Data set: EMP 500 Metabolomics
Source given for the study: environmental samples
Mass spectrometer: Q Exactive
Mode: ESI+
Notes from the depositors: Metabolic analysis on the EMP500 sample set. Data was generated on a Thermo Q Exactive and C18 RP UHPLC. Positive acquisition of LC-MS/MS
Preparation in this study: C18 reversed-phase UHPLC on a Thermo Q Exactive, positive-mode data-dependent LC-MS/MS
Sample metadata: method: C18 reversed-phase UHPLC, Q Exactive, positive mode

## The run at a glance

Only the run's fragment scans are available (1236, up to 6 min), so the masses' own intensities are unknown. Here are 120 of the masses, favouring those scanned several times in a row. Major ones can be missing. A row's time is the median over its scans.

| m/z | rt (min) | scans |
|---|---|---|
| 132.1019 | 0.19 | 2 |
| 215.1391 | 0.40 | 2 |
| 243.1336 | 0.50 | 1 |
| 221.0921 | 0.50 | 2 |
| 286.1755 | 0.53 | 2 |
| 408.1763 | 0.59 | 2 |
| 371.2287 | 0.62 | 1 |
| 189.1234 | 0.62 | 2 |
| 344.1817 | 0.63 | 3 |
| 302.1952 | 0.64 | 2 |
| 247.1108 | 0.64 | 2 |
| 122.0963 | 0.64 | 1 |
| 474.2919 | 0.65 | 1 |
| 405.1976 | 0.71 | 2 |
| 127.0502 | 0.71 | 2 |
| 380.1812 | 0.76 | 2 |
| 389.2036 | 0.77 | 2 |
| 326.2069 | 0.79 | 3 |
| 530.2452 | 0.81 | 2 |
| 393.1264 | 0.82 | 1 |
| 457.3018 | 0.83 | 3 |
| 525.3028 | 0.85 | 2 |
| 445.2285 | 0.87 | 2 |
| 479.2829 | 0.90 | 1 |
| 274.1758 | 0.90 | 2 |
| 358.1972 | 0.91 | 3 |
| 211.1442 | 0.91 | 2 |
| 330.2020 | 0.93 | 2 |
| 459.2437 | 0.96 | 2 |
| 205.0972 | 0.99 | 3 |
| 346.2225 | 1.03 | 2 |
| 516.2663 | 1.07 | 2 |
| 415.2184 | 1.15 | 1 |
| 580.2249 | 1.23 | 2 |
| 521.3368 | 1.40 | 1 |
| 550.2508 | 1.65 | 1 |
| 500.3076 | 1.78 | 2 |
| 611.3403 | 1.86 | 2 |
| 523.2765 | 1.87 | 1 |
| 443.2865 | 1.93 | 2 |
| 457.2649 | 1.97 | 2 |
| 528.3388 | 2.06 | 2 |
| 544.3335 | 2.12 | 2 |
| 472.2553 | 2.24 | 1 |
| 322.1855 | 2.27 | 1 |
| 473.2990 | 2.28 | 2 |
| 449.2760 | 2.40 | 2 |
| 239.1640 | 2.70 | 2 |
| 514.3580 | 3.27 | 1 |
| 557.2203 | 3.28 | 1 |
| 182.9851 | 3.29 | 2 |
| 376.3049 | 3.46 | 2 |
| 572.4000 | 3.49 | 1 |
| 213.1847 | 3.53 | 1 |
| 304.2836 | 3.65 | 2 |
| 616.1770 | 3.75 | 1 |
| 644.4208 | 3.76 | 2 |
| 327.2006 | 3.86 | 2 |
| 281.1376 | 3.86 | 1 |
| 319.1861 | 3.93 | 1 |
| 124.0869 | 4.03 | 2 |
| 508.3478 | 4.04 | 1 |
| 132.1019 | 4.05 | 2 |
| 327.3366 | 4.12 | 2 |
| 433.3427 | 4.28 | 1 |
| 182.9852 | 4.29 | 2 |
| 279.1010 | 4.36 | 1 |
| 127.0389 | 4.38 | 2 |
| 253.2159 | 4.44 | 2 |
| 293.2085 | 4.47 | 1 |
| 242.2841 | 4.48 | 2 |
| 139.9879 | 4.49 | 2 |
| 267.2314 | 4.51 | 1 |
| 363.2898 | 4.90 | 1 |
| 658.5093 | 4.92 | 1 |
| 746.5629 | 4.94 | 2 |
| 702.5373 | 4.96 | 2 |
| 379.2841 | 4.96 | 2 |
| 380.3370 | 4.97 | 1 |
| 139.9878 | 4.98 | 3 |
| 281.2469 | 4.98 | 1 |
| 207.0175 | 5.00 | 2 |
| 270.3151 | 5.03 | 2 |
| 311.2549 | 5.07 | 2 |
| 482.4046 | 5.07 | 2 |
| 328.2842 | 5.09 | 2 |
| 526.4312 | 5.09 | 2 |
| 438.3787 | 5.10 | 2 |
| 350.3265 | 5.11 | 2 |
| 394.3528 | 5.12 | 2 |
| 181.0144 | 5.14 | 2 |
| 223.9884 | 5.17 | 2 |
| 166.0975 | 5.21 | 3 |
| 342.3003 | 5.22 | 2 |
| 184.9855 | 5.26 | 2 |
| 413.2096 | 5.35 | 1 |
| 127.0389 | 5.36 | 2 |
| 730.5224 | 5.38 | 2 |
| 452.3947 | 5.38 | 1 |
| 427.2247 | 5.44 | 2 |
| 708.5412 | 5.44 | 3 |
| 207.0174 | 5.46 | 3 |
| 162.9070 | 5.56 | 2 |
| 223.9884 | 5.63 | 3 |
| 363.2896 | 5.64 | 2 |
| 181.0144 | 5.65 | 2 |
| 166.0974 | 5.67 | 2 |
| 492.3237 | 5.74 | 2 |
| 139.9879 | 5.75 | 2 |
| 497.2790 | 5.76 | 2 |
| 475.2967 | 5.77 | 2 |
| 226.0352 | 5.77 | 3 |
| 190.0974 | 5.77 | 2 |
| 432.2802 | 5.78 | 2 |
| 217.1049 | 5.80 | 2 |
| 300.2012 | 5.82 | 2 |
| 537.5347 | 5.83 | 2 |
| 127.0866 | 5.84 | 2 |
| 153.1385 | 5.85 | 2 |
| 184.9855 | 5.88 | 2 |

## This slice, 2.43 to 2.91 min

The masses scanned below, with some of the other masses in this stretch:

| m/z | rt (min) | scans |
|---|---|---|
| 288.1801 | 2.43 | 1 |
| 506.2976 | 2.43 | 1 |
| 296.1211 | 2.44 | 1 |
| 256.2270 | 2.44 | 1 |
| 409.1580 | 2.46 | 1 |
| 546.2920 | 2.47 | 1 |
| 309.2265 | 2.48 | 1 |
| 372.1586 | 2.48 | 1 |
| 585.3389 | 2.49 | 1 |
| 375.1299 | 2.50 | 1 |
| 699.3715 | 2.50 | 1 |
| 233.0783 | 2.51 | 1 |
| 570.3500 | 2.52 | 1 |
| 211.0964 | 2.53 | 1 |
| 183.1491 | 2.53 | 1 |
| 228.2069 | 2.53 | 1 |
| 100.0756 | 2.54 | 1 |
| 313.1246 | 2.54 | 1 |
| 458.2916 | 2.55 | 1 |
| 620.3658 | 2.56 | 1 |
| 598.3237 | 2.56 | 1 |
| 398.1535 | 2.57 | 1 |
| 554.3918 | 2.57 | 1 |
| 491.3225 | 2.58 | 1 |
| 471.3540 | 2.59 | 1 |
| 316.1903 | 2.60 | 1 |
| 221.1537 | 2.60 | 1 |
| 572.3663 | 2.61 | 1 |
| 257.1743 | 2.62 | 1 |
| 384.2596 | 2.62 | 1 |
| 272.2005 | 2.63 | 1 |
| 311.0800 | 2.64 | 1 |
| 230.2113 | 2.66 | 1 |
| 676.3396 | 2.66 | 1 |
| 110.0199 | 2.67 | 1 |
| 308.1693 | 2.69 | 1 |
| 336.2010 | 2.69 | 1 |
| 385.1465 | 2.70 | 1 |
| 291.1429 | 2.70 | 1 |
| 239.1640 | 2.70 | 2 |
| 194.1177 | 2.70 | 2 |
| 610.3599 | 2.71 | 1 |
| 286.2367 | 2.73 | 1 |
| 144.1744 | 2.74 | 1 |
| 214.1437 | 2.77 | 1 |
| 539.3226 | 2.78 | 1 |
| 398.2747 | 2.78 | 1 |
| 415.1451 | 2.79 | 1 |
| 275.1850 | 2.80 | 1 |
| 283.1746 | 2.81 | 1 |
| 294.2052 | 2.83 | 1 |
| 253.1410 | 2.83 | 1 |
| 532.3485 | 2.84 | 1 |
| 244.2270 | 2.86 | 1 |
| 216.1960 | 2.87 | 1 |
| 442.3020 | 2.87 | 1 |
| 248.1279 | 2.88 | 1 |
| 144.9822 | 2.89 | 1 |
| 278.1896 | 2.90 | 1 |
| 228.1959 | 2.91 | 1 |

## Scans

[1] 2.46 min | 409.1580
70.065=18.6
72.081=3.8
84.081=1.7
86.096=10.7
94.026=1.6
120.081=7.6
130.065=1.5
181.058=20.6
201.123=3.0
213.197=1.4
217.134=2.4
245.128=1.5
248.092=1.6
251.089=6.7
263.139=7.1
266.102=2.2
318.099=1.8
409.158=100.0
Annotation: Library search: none. No confident formula. Low-mass fragments fit 130.065 C9H8N+, 120.081 C8H10N+, 86.096 C5H12N+, 84.081 C5H10N+, 72.081 C4H10N+, 70.065 C4H8N+. Often a marker: 120.081 (phenylalanine immonium), 86.096 (leucine or isoleucine immonium), 70.065 (proline immonium); isomers are possible.

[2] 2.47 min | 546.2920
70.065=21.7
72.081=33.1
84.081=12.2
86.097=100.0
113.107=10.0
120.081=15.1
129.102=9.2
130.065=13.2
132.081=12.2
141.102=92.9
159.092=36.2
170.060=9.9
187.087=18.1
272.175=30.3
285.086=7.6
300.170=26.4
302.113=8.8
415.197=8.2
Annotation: Ion C27H40N5O7+, likely [M+H]+ of C27H39N5O7; structure open.
Peaks:
m/z 415.197 C21H27N4O5+
m/z 302.113 C15H16N3O4+
m/z 300.170 C17H22N3O2+
m/z 285.086 C15H13N2O4+
m/z 272.175 C16H22N3O+
m/z 187.087 C11H11N2O+
m/z 170.060 C11H8NO+
m/z 159.092 C10H11N2+
m/z 141.102 C7H13N2O+
m/z 132.081 C9H10N+
m/z 130.065 C9H8N+
m/z 129.102 C6H13N2O+
m/z 120.081 C8H10N+
m/z 113.107 C6H13N2+
m/z 86.097 C5H12N+
m/z 84.081 C5H10N+
m/z 72.081 C4H10N+
m/z 70.065 C4H8N+

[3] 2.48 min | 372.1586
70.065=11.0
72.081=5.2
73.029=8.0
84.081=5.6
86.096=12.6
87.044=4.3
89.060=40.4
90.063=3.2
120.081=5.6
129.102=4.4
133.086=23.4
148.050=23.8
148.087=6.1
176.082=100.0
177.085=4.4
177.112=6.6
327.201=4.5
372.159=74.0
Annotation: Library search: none. Ranked ion formulas (unconfirmed): C16H26N3O5S+ 0.30. Low-mass fragments fit 148.087 C8H10N3+, 120.081 C8H10N+, 89.060 C4H9O2+, 86.096 C5H12N+, 84.081 C5H10N+, 73.029 C3H5O2+, 72.081 C4H10N+, 70.065 C4H8N+. Often a marker: 89.060 (polyethylene glycol unit); isomers are possible.

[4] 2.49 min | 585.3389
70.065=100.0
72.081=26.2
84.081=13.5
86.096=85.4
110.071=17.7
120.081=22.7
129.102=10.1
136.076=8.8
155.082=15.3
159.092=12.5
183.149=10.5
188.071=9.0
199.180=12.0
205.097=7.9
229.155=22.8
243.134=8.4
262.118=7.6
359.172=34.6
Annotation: Ion C30H45N6O6+, likely [M+H]+ of C30H44N6O6; structure open. Likely class: Polypeptides.
Peaks:
m/z 359.172 C18H23N4O4+
m/z 262.118 C13H16N3O3+
m/z 229.155 C11H21N2O3+
m/z 205.097 C11H13N2O2+
m/z 199.180 C11H23N2O+
m/z 188.071 C11H10NO2+
m/z 183.149 C10H19N2O+
m/z 159.092 C10H11N2+
m/z 155.082 C7H11N2O2+
m/z 136.076 C8H10NO+
m/z 129.102 C6H13N2O+
m/z 120.081 C8H10N+
m/z 110.071 C5H8N3+
m/z 86.096 C5H12N+
m/z 84.081 C5H10N+
m/z 72.081 C4H10N+
m/z 70.065 C4H8N+

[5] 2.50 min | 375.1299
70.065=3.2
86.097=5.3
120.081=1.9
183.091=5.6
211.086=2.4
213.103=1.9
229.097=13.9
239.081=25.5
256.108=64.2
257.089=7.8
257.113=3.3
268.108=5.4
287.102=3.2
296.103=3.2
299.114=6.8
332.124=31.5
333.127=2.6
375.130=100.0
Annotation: Ion formula probably C17H19N4O6+.
Peaks:
m/z 375.130 C17H19N4O6+ (precursor)
m/z 332.124 C16H18N3O5+
m/z 299.114 C15H15N4O3+
m/z 296.103 C16H14N3O3+
m/z 287.102 C15H15N2O4+
m/z 268.108 C15H14N3O2+
m/z 256.108 C14H14N3O2+
m/z 239.081 C14H11N2O2+
m/z 229.097 C13H13N2O2+
m/z 183.091 C12H11N2+
m/z 86.097 C5H12N+
m/z 70.065 C4H8N+

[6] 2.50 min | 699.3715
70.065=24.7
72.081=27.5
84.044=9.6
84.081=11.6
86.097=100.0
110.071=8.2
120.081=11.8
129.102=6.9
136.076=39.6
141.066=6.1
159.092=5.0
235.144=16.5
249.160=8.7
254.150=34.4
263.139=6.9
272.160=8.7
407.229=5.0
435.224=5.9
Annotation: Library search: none. Ranked ion formulas (unconfirmed): C41H49F2N4O4+ 0.43; C38H50F3N4O5+ 0.36. Low-mass fragments fit 159.092 C10H11N2+, 141.066 C6H9N2O2+, 120.081 C8H10N+, 110.071 C5H8N3+, 86.097 C5H12N+, 84.081 C5H10N+, 84.044 C4H6NO+, 72.081 C4H10N+, 70.065 C4H8N+. Often a marker: 86.097 (leucine or isoleucine immonium), 70.065 (proline immonium); isomers are possible.

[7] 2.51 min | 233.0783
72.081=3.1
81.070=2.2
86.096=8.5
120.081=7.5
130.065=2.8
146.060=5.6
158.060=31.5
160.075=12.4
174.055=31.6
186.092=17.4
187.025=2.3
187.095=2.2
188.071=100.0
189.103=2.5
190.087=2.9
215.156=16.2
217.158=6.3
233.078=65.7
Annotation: Composition C11H14NaO4+; not identified further. This ion alone may not settle the call. Some main peaks are unassigned, so the spectrum may be mixed.

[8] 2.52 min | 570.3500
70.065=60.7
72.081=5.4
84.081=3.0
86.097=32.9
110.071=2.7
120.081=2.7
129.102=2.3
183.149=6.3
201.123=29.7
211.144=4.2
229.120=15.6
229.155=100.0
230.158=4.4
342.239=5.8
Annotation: Ion C27H48N5O8+, likely [M+H]+ of C27H47N5O8; structure open. Likely class: Polypeptides.
Peaks:
m/z 342.239 C17H32N3O4+
m/z 229.155 C11H21N2O3+
m/z 229.120 C13H15N3O+•
m/z 211.144 C11H19N2O2+
m/z 201.123 C9H17N2O3+
m/z 183.149 C10H19N2O+
m/z 86.097 C5H12N+
m/z 72.081 C4H10N+
m/z 70.065 C4H8N+

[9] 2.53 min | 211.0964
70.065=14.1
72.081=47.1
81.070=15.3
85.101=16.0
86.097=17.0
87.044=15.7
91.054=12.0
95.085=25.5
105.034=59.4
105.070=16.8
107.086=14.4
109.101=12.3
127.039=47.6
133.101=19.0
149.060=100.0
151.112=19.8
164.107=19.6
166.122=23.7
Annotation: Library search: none. No confident formula. Low-mass fragments fit 151.112 C10H15O+, 133.101 C10H13+, 109.101 C8H13+, 107.086 C8H11+, 105.070 C8H9+, 95.085 C7H11+, 91.054 C7H7+, 87.044 C4H7O2+, 85.101 C6H13+, 81.070 C6H9+, 72.081 C4H10N+, 70.065 C4H8N+.

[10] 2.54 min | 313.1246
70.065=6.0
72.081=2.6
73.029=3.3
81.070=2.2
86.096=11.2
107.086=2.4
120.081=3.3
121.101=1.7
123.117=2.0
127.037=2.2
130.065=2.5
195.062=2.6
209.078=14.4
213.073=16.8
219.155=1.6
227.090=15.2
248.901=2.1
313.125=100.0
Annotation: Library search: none. No confident formula. Low-mass fragments fit 123.117 C9H15+, 121.101 C9H13+, 107.086 C8H11+, 86.096 C5H12N+, 81.070 C6H9+, 73.029 C3H5O2+, 72.081 C4H10N+, 70.065 C4H8N+. Often a marker: 86.096 (leucine or isoleucine immonium), 70.065 (proline immonium); isomers are possible.

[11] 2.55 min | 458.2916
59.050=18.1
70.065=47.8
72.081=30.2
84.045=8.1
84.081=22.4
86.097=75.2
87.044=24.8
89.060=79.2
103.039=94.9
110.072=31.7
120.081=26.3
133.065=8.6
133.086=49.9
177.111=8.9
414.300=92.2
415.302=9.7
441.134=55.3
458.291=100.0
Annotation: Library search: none. No confident formula. Low-mass fragments fit 120.081 C8H10N+, 103.039 C4H7O3+, 89.060 C4H9O2+, 87.044 C4H7O2+, 86.097 C5H12N+, 84.081 C5H10N+, 84.045 C4H6NO+, 72.081 C4H10N+, 70.065 C4H8N+, 59.050 C3H7O+. Often a marker: 120.081 (phenylalanine immonium), 89.060 (polyethylene glycol unit), 86.097 (leucine or isoleucine immonium); isomers are possible.

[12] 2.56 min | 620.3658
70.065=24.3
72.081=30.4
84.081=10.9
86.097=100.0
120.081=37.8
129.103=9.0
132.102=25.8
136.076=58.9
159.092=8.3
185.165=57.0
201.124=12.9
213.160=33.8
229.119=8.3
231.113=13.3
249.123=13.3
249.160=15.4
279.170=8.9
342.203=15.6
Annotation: Tentatively CC(C)CC(N)C(=O)NC(CCC(=O)O)C(=O)NC(C(=O)NC(CC(C)C)C(=O)NC(Cc1ccccc1)C(=O)O)C(C)C or a related isomer (C31H49N5O8, [M+H]+).
Peaks:
m/z 342.203 C16H28N3O5+
m/z 279.170 C15H23N2O3+
m/z 249.160 C14H21N2O2+
m/z 249.123 C13H17N2O3+
m/z 231.113 C13H15N2O2+
m/z 229.119 C10H17N2O4+
m/z 213.160 C11H21N2O2+
m/z 201.124 C9H17N2O3+
m/z 185.165 C10H21N2O+
m/z 159.092 C10H11N2+
m/z 136.076 C8H10NO+
m/z 132.102 C6H14NO2+
m/z 129.103 C6H13N2O+
m/z 120.081 C8H10N+
m/z 86.097 C5H12N+
m/z 84.081 C5H10N+
m/z 72.081 C4H10N+
m/z 70.065 C4H8N+

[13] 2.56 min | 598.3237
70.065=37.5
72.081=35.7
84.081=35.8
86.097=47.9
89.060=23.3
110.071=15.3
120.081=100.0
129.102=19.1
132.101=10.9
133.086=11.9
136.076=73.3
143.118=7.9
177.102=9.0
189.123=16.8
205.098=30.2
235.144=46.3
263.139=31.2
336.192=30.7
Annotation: Ion C31H44N5O7+, likely [M+H]+ of C31H43N5O7; structure open.
Candidates for C31H43N5O7 [M+H]+, with the chance of each:
CC(C)CC(NC(=O)C(Cc1ccccc1)NC(=O)CNC(=O)C(NC(=O)C(N)Cc1ccc(O)cc1)C(C)C)C(=O)O 22%
CC(C)CC(NC(=O)CNC(=O)C(Cc1ccccc1)NC(=O)C(NC(=O)C(N)Cc1ccc(O)cc1)C(C)C)C(=O)O (in silico) 14%
other 64%
Peaks:
m/z 336.192 C17H26N3O4+
m/z 263.139 C14H19N2O3+
m/z 235.144 C13H19N2O2+
m/z 205.098 C11H13N2O2+
m/z 189.123 C8H17N2O3+
m/z 177.102 C10H13N2O+
m/z 143.118 C7H15N2O+
m/z 136.076 C8H10NO+
m/z 132.101 C6H14NO2+
m/z 129.102 C6H13N2O+
m/z 120.081 C8H10N+
m/z 110.071 C5H8N3+
m/z 86.097 C5H12N+
m/z 84.081 C5H10N+
m/z 72.081 C4H10N+
m/z 70.065 C4H8N+

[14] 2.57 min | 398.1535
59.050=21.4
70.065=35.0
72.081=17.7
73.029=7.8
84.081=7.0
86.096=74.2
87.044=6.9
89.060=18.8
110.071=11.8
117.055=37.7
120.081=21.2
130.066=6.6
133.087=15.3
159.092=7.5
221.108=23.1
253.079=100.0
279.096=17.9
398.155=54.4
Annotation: Tentatively O=C(O)COCCN1CCN(C2=Nc3ccccc3Sc3ccccc32)CC1 or a related isomer (C21H23N3O3S, [M+H]+). Likely class: Benzothiazepines.
Candidates for C21H23N3O3S [M+H]+, with the chance of each:
O=C(O)COCCN1CCN(C2=Nc3ccccc3Sc3ccccc32)CC1 39%
other 61%
Peaks:
m/z 398.155 C21H24N3O3S+ (precursor)
m/z 279.096 C17H15N2S+
m/z 253.079 C15H13N2S+
m/z 159.092 C10H11N2+
m/z 130.066 C9H8N+
m/z 120.081 C8H10N+
m/z 117.055 C5H9O3+
m/z 110.071 C5H8N3+
m/z 87.044 C4H7O2+
m/z 86.096 C5H12N+
m/z 84.081 C5H10N+
m/z 73.029 C3H5O2+
m/z 72.081 C4H10N+
m/z 70.065 C4H8N+
m/z 59.050 C3H7O+

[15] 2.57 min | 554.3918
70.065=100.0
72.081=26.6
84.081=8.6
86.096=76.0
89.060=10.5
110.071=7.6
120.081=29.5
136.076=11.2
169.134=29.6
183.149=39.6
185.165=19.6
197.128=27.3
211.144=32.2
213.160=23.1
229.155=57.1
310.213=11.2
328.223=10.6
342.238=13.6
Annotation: Ion C28H52N5O6+, likely [M+H]+ of C28H51N5O6; structure open.
Peaks:
m/z 342.238 C17H32N3O4+
m/z 328.223 C16H30N3O4+
m/z 310.213 C16H28N3O3+
m/z 229.155 C11H21N2O3+
m/z 213.160 C11H21N2O2+
m/z 211.144 C11H19N2O2+
m/z 197.128 C10H17N2O2+
m/z 185.165 C10H21N2O+
m/z 183.149 C10H19N2O+
m/z 169.134 C9H17N2O+
m/z 136.076 C8H10NO+
m/z 120.081 C8H10N+
m/z 110.071 C5H8N3+
m/z 86.096 C5H12N+
m/z 84.081 C5H10N+
m/z 72.081 C4H10N+
m/z 70.065 C4H8N+

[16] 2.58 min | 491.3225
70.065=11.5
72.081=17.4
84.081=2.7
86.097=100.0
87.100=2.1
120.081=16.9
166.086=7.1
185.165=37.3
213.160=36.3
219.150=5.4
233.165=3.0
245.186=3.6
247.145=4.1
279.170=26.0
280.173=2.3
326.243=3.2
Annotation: Tentatively CC(C)CC(N)C(=O)NC(CC(C)C)C(=O)NC(C(=O)NC(Cc1ccccc1)C(=O)O)C(C)C or a related isomer (C26H42N4O5, [M+H]+). Likely class: Polypeptides.
Peaks:
m/z 279.170 C15H23N2O3+
m/z 247.145 C14H19N2O2+
m/z 219.150 C13H19N2O+
m/z 213.160 C11H21N2O2+
m/z 185.165 C10H21N2O+
m/z 166.086 C9H12NO2+
m/z 120.081 C8H10N+
m/z 86.097 C5H12N+
m/z 72.081 C4H10N+
m/z 70.065 C4H8N+

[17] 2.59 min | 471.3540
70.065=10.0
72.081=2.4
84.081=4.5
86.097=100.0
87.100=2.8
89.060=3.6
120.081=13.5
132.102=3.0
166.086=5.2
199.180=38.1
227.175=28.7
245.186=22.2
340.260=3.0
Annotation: Composition C24H47N4O5+; not identified further.
Peaks:
m/z 245.186 C12H25N2O3+
m/z 227.175 C12H23N2O2+
m/z 199.180 C11H23N2O+
m/z 166.086 C9H12NO2+
m/z 120.081 C8H10N+
m/z 86.097 C5H12N+
m/z 84.081 C5H10N+
m/z 70.065 C4H8N+

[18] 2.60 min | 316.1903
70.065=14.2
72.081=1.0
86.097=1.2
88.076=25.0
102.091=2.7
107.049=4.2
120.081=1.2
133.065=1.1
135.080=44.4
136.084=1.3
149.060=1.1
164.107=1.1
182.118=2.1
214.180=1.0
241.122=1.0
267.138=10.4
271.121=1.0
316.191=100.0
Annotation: Ion C19H26NO3+, likely [M+H]+ of C19H25NO3; structure open. Likely class: Benzene and substituted derivatives.
Candidates for C19H25NO3 [M+H]+, with the chance of each:
CNCC(O)COc1ccc(C(C)(C)c2ccc(O)cc2)cc1 (in silico) 21%
other 79%
Peaks:
m/z 316.191 C19H26NO3+ (precursor)
m/z 267.138 C18H19O2+
m/z 182.118 C10H16NO2+
m/z 135.080 C9H11O+
m/z 107.049 C7H7O+
m/z 102.091 C5H12NO+
m/z 88.076 C4H10NO+
m/z 70.065 C4H8N+

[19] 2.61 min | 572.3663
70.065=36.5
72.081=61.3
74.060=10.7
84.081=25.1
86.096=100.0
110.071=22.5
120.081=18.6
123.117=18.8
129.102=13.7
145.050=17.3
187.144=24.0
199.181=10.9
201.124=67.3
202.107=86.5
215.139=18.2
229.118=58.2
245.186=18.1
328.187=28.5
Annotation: Ion C27H50N5O8+, likely [M+H]+ of C27H49N5O8; structure open.
Peaks:
m/z 328.187 C15H26N3O5+
m/z 245.186 C12H25N2O3+
m/z 229.118 C10H17N2O4+
m/z 215.139 C10H19N2O3+
m/z 202.107 C9H16NO4+
m/z 201.124 C9H17N2O3+
m/z 199.181 C11H23N2O+
m/z 187.144 C9H19N2O2+
m/z 145.050 C6H9O4+
m/z 129.102 C6H13N2O+
m/z 123.117 C9H15+
m/z 120.081 C8H10N+
m/z 110.071 C5H8N3+
m/z 86.096 C5H12N+
m/z 84.081 C5H10N+
m/z 74.060 C3H8NO+
m/z 72.081 C4H10N+
m/z 70.065 C4H8N+

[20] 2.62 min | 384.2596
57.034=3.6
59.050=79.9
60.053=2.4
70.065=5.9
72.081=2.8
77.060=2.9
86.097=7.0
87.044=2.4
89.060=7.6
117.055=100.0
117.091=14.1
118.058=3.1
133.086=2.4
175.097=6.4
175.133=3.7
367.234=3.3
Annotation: Ion C17H38NO8+, likely [M+NH4]+ of C17H34O8; structure open.
Peaks:
m/z 175.097 C8H15O4+
m/z 117.091 C6H13O2+
m/z 117.055 C5H9O3+
m/z 89.060 C4H9O2+
m/z 59.050 C3H7O+

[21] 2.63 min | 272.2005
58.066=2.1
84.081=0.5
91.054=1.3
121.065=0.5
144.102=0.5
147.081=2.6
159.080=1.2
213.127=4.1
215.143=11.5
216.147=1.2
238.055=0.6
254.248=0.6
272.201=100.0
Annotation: Tentatively Dextromethorphan, COc1ccc2c(c1)C13CCCCC1C(C2)N(C)CC3 (C18H25NO, [M+H]+). Likely class: Morphinans.
Candidates for C18H25NO [M+H]+, with the chance of each:
Dextromethorphan, COc1ccc2c(c1)C13CCCCC1C(C2)N(C)CC3 60%
CC1CCC23CCN(C)C(Cc4ccc(O)cc42)C3C1 6%
Cc1cc(O)cc2c1CC1C3CCCCC23CCN1C 5%
COc1ccc2c(c1)CC1N(C)CCC13CCCCC23 4%
CN1CCC23CCCCC2(C)C1Cc1ccc(O)cc13 3%
other 22%
Peaks:
m/z 272.201 C18H26NO+ (precursor)
m/z 215.143 C15H19O+
m/z 213.127 C15H17O+
m/z 159.080 C11H11O+
m/z 147.081 C10H11O+
m/z 121.065 C8H9O+
m/z 91.054 C7H7+
m/z 84.081 C5H10N+
m/z 58.066 C3H8N+

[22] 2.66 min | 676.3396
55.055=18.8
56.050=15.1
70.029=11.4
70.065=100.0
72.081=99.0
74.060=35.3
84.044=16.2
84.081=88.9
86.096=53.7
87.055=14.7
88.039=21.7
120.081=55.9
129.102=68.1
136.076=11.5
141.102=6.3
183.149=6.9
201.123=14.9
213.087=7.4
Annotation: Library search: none. Ranked ion formulas (unconfirmed): C29H50N5O13+ 0.08. Low-mass fragments fit 136.076 C8H10NO+, 120.081 C8H10N+, 88.039 C3H6NO2+, 87.055 C3H7N2O+, 86.096 C5H12N+, 84.081 C5H10N+, 84.044 C4H6NO+, 74.060 C3H8NO+, 72.081 C4H10N+, 70.065 C4H8N+, 70.029 C3H4NO+, 56.050 C3H6N+, 55.055 C4H7+. Often a marker: 120.081 (phenylalanine immonium), 86.096 (leucine or isoleucine immonium), 84.081 (lysine or pipecolate immonium); isomers are possible.

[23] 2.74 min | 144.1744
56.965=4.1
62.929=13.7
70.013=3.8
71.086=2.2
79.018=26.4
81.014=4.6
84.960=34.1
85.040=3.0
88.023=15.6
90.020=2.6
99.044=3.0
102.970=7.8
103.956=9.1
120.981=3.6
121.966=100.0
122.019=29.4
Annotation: Ion formula probably C9H22N+. The call may need more than this one scan. Some main peaks are unassigned, so the spectrum may be mixed.

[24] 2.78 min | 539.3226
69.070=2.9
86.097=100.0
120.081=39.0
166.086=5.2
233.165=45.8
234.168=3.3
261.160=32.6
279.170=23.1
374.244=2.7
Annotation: Composition C30H43N4O5+; not identified further. Likely class: Polypeptides.
Peaks:
m/z 279.170 C15H23N2O3+
m/z 261.160 C15H21N2O2+
m/z 233.165 C14H21N2O+
m/z 166.086 C9H12NO2+
m/z 120.081 C8H10N+
m/z 86.097 C5H12N+

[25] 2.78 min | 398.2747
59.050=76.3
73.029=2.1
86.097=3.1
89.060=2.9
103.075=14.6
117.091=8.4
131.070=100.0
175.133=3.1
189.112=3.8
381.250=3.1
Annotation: Ion C18H40NO8+, likely [M+NH4]+ of C18H36O8; structure open.
Candidates for C18H36O8 [M+NH4]+, with the chance of each:
CC(O)COC(C)COC(C)COC(C)COC(C)COC(C)C(=O)O (in silico) 20%
CC(O)COC(C)COC(C)COC(C)C(=O)OC(C)COC(C)CO 3%
other 77%
Peaks:
m/z 131.070 C6H11O3+
m/z 117.091 C6H13O2+
m/z 103.075 C5H11O2+
m/z 59.050 C3H7O+

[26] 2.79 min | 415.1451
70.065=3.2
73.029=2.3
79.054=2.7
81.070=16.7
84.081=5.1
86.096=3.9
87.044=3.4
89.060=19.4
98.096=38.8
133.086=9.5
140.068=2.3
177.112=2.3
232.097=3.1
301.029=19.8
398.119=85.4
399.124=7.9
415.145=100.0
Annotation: [M+H]+ of C17H20F6N2O3. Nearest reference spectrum flecainide, O=C(NCC1CCCCN1)c1cc(OCC(F)(F)F)ccc1OCC(F)(F)F; the fit is partial, so an isomer is as likely. Class: Benzenoids / Benzene and substituted derivatives.
Peaks:
m/z 415.145 C17H21F6N2O3+ (precursor)
m/z 398.119 C17H18F6NO3+
m/z 301.029 C11H7F6O3+
m/z 232.097 C8H14F4NO2+
m/z 98.096 C6H12N+
m/z 84.081 C5H10N+
m/z 81.070 C6H9+
m/z 79.054 C6H7+
m/z 70.065 C4H8N+

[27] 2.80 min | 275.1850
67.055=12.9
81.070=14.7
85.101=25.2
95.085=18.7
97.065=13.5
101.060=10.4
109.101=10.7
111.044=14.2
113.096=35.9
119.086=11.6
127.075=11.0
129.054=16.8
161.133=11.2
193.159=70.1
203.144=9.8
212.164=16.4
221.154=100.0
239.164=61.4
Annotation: Ion C14H27O5+, likely [M+H]+ of C14H26O5; structure open.
Peaks:
m/z 239.164 C14H23O3+
m/z 221.154 C14H21O2+
m/z 203.144 C14H19O+
m/z 193.159 C13H21O+
m/z 161.133 C12H17+
m/z 129.054 C6H9O3+
m/z 127.075 C7H11O2+
m/z 119.086 C9H11+
m/z 113.096 C7H13O+
m/z 111.044 C6H7O2+
m/z 109.101 C8H13+
m/z 101.060 C5H9O2+
m/z 97.065 C6H9O+
m/z 95.085 C7H11+
m/z 85.101 C6H13+
m/z 81.070 C6H9+
m/z 67.055 C5H7+

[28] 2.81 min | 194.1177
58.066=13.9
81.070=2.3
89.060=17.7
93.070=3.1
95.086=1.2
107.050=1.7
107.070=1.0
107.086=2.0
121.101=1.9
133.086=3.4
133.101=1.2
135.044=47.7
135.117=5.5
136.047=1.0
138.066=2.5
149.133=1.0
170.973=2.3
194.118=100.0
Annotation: Composition C11H16NO2+; not identified further.
Candidates for C11H16NO2 [M]+, with the chance of each:
(4-carboxyphenyl)methyl-trimethylazanium, C[N+](C)(C)Cc1ccc(C(=O)O)cc1 15%
other 85%
Peaks:
m/z 194.118 C11H16NO2+ (precursor)
m/z 135.117 C10H15+
m/z 135.044 C8H7O2+
m/z 121.101 C9H13+
m/z 107.086 C8H11+
m/z 93.070 C7H9+
m/z 81.070 C6H9+
m/z 58.066 C3H8N+

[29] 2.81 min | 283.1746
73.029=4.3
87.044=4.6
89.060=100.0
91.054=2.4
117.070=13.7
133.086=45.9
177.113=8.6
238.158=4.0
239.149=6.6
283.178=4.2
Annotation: [M+H]+, C12H26O7, OCCOCCOCCOCCOCCOCCO, Hexaethylene glycol [level 2]. (Organic oxygen compounds > Organooxygen compounds).
Peaks:
m/z 283.178 C12H27O7+ (precursor)
m/z 239.149 C10H23O6+
m/z 177.113 C8H17O4+ (piece *CCOCCOCCOCCO)
m/z 133.086 C6H13O3+ (piece *CCOCCOCCO)
m/z 89.060 C4H9O2+ (piece *CCOCCO)
m/z 87.044 C4H7O2+

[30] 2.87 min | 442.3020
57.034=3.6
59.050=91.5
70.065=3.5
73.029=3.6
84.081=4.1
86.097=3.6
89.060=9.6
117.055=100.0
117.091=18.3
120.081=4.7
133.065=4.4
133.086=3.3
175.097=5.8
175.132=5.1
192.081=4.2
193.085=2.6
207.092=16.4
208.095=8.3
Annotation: Ion C20H44NO9+, likely [M+NH4]+ of C20H40O9; structure open.
Peaks:
m/z 175.132 C9H19O3+
m/z 175.097 C8H15O4+
m/z 133.065 C9H9O+
m/z 117.091 C6H13O2+
m/z 117.055 C5H9O3+
m/z 89.060 C4H9O2+
m/z 59.050 C3H7O+

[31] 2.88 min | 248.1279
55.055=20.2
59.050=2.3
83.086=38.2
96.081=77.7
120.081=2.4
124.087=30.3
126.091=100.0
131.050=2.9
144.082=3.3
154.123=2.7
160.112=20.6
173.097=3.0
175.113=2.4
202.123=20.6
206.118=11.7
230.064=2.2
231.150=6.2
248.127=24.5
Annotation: Ion C14H18NO3+, likely [M+H]+ of C14H17NO3; structure open.
Candidates for C14H17NO3 [M+H]+, with the chance of each:
2-(3-methylbut-2-enoylamino)-3-phenylpropanoic acid, CC(C)=CC(=O)NC(Cc1ccccc1)C(=O)O 10%
CC=C(C)C(=O)NC(Cc1ccccc1)C(=O)O (in silico) 5%
2-(4-oxopent-2-en-2-ylamino)-3-phenylpropanoic acid, CC(=O)C=C(C)NC(Cc1ccccc1)C(=O)O 4%
other 81%
Peaks:
m/z 248.127 C14H18NO3+ (precursor)
m/z 206.118 C12H16NO2+
m/z 202.123 C13H16NO+
m/z 160.112 C11H14N+
m/z 126.091 C7H12NO+
m/z 96.081 C6H10N+
m/z 83.086 C6H11+
m/z 55.055 C4H7+

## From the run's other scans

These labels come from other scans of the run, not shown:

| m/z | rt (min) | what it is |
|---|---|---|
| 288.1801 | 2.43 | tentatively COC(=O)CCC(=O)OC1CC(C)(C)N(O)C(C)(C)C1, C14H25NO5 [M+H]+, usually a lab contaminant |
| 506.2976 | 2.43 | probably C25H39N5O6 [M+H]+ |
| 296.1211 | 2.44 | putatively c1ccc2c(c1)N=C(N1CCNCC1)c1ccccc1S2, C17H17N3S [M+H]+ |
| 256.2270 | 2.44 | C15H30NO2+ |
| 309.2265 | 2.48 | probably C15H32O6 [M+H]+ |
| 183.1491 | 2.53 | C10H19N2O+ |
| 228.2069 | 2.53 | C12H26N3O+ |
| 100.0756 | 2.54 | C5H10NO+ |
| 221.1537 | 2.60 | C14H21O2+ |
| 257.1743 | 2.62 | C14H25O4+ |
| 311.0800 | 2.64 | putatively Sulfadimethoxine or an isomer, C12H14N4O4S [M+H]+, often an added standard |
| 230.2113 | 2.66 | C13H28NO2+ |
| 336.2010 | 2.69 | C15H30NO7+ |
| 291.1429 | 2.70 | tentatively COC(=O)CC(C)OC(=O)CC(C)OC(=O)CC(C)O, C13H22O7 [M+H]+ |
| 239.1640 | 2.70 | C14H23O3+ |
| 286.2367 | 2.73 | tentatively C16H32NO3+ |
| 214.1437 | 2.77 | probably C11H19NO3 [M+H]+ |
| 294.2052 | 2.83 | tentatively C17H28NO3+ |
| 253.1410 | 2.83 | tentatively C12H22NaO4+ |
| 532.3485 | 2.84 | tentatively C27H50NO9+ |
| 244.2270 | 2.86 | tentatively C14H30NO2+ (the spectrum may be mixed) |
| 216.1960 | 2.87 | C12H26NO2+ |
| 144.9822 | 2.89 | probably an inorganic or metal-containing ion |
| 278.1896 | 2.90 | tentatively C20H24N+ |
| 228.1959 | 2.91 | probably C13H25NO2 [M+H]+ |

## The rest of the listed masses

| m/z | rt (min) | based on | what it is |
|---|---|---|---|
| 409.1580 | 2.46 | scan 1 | unlabelled |
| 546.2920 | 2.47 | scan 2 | probably C27H39N5O7 [M+H]+ |
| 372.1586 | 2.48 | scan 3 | unlabelled |
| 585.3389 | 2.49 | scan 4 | probably C30H44N6O6 [M+H]+ |
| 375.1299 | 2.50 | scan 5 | tentatively C17H19N4O6+ |
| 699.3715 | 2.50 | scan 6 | unlabelled |
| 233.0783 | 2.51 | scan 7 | probably C11H14NaO4+ (the spectrum may be mixed) |
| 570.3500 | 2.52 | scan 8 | probably C27H47N5O8 [M+H]+ |
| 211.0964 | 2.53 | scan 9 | unlabelled |
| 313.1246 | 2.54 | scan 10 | unlabelled |
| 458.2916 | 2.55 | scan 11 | unlabelled |
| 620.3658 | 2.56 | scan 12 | tentatively CC(C)CC(N)C(=O)NC(CCC(=O)O)C(=O)NC(C(=O)NC(CC(C)C)C(=O)NC(Cc1ccccc1)C(=O)O)C(C)C or an isomer, C31H49N5O8 [M+H]+ |
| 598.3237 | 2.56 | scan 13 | probably C31H43N5O7 [M+H]+ |
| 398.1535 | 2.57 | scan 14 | tentatively O=C(O)COCCN1CCN(C2=Nc3ccccc3Sc3ccccc32)CC1 or an isomer, C21H23N3O3S [M+H]+ |
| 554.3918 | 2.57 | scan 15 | probably C28H51N5O6 [M+H]+ |
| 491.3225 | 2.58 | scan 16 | tentatively CC(C)CC(N)C(=O)NC(CC(C)C)C(=O)NC(C(=O)NC(Cc1ccccc1)C(=O)O)C(C)C or an isomer, C26H42N4O5 [M+H]+ |
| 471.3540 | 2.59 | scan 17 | C24H47N4O5+ |
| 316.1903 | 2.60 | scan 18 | probably C19H25NO3 [M+H]+ |
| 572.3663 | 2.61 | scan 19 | probably C27H49N5O8 [M+H]+ |
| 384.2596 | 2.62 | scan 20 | probably C17H34O8 [M+NH4]+ |
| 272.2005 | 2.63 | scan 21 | tentatively Dextromethorphan, C18H25NO [M+H]+ |
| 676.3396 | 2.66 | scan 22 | unlabelled |
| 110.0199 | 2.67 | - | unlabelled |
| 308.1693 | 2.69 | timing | probably [M+NH4]+ of the molecule that gives 291.1429 (tentatively COC(=O)CC(C)OC(=O)CC(C)OC(=O)CC(C)O) |
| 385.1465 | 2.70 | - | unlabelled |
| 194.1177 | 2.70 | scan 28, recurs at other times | C11H16NO2+ (perhaps background, or a peak's tail) |
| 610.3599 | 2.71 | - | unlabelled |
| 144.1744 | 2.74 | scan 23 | tentatively C9H22N+ (the spectrum may be mixed) |
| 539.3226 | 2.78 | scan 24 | C30H43N4O5+ |
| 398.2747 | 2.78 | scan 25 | probably C18H36O8 [M+NH4]+ |
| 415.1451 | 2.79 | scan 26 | tentatively flecainide or an isomer, C17H20F6N2O3 [M+H]+ |
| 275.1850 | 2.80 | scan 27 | probably C14H26O5 [M+H]+ |
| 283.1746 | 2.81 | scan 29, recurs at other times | putatively Hexaethylene glycol, C12H26O7 [M+H]+, usually a lab contaminant (perhaps background, or a peak's tail) |
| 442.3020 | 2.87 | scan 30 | probably C20H40O9 [M+NH4]+ |
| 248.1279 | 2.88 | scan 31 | probably C14H17NO3 [M+H]+ |

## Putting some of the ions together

- At 2.70 min, 2 masses probably come from one molecule, tentatively COC(=O)CC(C)OC(=O)CC(C)OC(=O)CC(C)O (C13H22O7): 291.1429 [M+H]+ and 308.1693 [M+NH4]+.